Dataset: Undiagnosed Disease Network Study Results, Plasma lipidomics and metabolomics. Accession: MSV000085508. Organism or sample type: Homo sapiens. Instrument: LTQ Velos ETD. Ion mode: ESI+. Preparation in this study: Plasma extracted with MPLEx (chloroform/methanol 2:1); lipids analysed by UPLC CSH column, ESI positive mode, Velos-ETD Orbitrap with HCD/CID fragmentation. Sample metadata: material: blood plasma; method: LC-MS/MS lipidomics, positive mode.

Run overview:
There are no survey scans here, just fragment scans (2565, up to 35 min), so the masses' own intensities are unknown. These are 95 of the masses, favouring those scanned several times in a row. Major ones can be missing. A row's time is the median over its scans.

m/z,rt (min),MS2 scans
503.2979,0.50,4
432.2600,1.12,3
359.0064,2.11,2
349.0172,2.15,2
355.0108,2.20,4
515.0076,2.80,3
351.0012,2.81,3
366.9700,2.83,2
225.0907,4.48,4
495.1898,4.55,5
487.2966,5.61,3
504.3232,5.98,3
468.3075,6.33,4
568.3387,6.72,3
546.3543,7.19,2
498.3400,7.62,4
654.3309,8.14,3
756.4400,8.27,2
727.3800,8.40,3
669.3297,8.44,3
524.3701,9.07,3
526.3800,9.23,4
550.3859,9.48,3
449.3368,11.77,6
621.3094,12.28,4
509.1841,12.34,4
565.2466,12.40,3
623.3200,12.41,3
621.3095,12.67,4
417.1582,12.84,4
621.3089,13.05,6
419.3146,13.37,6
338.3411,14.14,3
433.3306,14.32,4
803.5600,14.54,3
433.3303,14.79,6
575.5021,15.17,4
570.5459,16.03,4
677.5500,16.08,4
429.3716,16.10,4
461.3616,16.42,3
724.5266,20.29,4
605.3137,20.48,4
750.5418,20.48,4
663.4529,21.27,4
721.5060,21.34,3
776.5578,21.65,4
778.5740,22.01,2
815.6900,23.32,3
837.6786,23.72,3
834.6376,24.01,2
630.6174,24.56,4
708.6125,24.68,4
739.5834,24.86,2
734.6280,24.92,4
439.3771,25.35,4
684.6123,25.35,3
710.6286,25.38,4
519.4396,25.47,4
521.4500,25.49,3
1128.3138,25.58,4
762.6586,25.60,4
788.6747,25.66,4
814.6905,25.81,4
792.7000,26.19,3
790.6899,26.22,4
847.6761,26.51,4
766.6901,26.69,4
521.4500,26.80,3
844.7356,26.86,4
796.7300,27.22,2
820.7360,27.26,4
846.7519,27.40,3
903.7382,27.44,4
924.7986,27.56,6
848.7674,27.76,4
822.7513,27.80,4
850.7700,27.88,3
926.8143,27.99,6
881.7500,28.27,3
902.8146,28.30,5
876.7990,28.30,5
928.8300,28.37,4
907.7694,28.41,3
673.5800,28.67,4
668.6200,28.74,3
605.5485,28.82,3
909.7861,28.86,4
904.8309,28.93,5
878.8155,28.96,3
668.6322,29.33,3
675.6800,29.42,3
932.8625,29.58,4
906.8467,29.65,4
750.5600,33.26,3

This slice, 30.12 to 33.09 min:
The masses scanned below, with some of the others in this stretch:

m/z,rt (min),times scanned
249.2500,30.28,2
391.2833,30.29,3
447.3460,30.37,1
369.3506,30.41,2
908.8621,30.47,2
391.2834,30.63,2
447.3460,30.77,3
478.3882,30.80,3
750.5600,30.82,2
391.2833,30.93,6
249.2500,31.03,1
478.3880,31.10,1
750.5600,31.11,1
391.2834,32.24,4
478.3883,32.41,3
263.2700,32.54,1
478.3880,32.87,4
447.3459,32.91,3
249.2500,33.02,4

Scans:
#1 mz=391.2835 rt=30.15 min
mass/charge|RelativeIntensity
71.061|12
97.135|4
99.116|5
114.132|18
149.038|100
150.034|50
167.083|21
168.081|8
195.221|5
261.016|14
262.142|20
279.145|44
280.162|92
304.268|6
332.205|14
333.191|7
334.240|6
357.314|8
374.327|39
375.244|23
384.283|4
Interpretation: Tentative composition C24H39O4+. This scan alone may not settle the call. Some main peaks are unassigned, so the spectrum may be mixed.

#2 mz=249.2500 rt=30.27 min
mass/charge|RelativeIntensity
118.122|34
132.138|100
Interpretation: Unassigned.

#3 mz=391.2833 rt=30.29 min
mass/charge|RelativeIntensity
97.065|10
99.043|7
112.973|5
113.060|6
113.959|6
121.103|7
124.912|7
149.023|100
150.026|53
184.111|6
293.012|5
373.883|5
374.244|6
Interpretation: Ion C24H39O4+, likely [M+H]+ of C24H38O4; structure open. Class: Benzene and substituted derivatives.
Structure candidates for C24H38O4 [M+H]+, most likely first: Diisooctyl phthalate, CC(C)CCCCCOC(=O)c1ccccc1C(=O)OCCCCCC(C)C 6%; Dioctyl Phthalate, CCCCCCCCOC(=O)c1ccccc1C(=O)OCCCCCCCC 6%; Di-n-2-propylpentylphthalate, CCCC(CCC)COC(=O)c1ccccc1C(=O)OCC(CCC)CCC 5%; not listed 83%
Annotated peaks: 149.023 C8H5O3+; 113.060 C6H9O2+; 99.043 C5H7O2+; 97.065 C6H9O+

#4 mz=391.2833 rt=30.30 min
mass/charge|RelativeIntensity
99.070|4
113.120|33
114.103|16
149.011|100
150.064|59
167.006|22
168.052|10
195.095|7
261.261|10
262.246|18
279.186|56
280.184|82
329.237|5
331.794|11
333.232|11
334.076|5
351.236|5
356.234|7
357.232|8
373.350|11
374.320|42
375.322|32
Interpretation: Ion formula C24H39O4+; adduct and structure open. This scan alone may not settle the call. Some main peaks are unassigned, so the spectrum may be mixed.

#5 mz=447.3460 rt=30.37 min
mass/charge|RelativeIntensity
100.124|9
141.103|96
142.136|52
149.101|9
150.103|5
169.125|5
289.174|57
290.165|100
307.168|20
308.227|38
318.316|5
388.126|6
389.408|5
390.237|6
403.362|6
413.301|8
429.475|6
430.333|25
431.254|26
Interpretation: Tentative composition C28H47O4+. Some main peaks are unassigned, so the spectrum may be mixed.

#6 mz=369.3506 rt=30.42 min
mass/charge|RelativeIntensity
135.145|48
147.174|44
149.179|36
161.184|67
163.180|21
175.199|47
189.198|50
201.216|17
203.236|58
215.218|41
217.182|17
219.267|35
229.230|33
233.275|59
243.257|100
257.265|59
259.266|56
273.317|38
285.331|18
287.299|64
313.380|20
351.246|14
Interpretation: Ion formula C27H45+; adduct and structure open. This scan alone may not settle the call. Some main peaks are unassigned, so the spectrum may be mixed.

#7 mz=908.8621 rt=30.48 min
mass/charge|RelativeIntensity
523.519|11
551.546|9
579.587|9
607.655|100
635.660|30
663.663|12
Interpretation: Ion formula C57H114NO6+; adduct and structure open.

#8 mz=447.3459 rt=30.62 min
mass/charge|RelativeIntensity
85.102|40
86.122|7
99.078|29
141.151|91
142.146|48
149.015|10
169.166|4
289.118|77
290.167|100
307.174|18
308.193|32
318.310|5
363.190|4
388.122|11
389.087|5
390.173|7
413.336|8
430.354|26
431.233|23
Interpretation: Tentative composition C28H47O4+. Some main peaks are unassigned, so the spectrum may be mixed.

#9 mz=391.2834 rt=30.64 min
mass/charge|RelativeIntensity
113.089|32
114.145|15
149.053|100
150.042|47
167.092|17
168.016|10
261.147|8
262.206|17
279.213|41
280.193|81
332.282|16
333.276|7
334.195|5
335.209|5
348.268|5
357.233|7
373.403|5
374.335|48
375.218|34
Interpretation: Tentative composition C24H39O4+. Some main peaks are unassigned, so the spectrum may be mixed.

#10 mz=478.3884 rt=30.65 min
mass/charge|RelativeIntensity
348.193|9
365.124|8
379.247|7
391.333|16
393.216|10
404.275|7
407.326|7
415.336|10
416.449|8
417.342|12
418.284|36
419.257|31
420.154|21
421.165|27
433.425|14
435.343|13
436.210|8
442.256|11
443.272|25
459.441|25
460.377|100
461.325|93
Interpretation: Tentative composition C29H52NO4+.

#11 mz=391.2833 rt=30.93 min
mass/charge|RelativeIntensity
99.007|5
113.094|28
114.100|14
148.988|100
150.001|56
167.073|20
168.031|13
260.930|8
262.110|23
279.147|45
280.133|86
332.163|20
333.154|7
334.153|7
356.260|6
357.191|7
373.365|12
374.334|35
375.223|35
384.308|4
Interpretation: Ion formula C24H39O4+; adduct and structure open. This scan alone may not settle the call. Some main peaks are unassigned, so the spectrum may be mixed.

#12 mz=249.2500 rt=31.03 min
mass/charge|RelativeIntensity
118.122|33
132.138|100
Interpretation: Unassigned.

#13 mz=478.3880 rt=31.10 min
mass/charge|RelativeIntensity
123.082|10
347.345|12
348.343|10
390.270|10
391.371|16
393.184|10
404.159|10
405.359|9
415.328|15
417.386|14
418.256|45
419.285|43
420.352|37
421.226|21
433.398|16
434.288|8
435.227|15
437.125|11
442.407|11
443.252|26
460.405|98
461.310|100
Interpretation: Tentative composition C29H52NO4+.

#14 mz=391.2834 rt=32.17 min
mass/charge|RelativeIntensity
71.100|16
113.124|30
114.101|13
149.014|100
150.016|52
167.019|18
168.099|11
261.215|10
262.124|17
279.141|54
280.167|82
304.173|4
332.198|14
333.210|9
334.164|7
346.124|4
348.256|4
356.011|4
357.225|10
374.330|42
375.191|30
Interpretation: Tentative composition C24H39O4+. Some main peaks are unassigned, so the spectrum may be mixed.

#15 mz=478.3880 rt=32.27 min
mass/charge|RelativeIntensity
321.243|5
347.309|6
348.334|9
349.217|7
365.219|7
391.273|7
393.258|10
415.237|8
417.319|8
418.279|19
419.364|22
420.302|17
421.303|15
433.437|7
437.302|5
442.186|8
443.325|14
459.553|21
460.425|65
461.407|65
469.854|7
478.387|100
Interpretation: Tentative composition C29H52NO4+. This scan alone may not settle the call.

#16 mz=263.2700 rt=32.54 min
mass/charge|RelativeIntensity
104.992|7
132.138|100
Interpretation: Tentative composition C14H35N2O2+.
Annotated peaks: 132.138 C7H18NO+

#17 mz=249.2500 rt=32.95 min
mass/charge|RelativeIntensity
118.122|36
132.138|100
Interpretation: No annotation.

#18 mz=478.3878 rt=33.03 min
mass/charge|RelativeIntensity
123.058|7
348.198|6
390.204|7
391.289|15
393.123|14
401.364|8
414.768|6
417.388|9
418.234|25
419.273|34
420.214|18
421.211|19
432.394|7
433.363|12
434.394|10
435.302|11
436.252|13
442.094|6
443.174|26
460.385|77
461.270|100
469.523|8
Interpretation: Tentative composition C29H52NO4+.

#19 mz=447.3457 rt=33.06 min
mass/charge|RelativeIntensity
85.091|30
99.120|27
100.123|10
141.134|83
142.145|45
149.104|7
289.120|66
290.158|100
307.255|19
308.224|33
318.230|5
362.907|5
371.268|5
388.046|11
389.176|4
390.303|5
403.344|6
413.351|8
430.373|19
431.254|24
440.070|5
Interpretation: Tentative composition C28H47O4+. This scan alone may not settle the call. Some main peaks are unassigned, so the spectrum may be mixed.

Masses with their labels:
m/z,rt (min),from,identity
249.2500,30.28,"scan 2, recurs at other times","unassigned (perhaps background, or a peak's tail)"
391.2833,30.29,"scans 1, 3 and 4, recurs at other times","probably C24H38O4 [M+H]+ (perhaps background, or a peak's tail)"
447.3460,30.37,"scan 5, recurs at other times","tentatively C28H47O4+ (the spectrum may be mixed) (perhaps background, or a peak's tail)"
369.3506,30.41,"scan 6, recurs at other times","probably C27H45+ (the spectrum may be mixed) (perhaps background, or a peak's tail)"
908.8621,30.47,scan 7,probably C57H114NO6+
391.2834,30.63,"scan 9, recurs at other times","tentatively C24H39O4+ (the spectrum may be mixed) (perhaps background, or a peak's tail)"
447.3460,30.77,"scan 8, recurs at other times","tentatively C28H47O4+ (the spectrum may be mixed) (perhaps background, or a peak's tail)"
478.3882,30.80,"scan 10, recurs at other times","tentatively C29H52NO4+ (perhaps background, or a peak's tail)"
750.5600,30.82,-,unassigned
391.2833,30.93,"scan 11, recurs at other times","probably C24H39O4+ (the spectrum may be mixed) (perhaps background, or a peak's tail)"
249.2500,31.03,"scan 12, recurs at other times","unassigned (perhaps background, or a peak's tail)"
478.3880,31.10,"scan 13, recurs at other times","tentatively C29H52NO4+ (perhaps background, or a peak's tail)"
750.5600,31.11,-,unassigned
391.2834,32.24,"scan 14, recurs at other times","tentatively C24H39O4+ (the spectrum may be mixed) (perhaps background, or a peak's tail)"
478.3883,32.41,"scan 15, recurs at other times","tentatively C29H52NO4+ (perhaps background, or a peak's tail)"
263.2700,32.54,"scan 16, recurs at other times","tentatively C14H35N2O2+ (perhaps background, or a peak's tail)"
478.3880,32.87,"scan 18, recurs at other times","tentatively C29H52NO4+ (perhaps background, or a peak's tail)"
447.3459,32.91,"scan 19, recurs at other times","tentatively C28H47O4+ (the spectrum may be mixed) (perhaps background, or a peak's tail)"
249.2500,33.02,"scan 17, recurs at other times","unassigned (perhaps background, or a peak's tail)"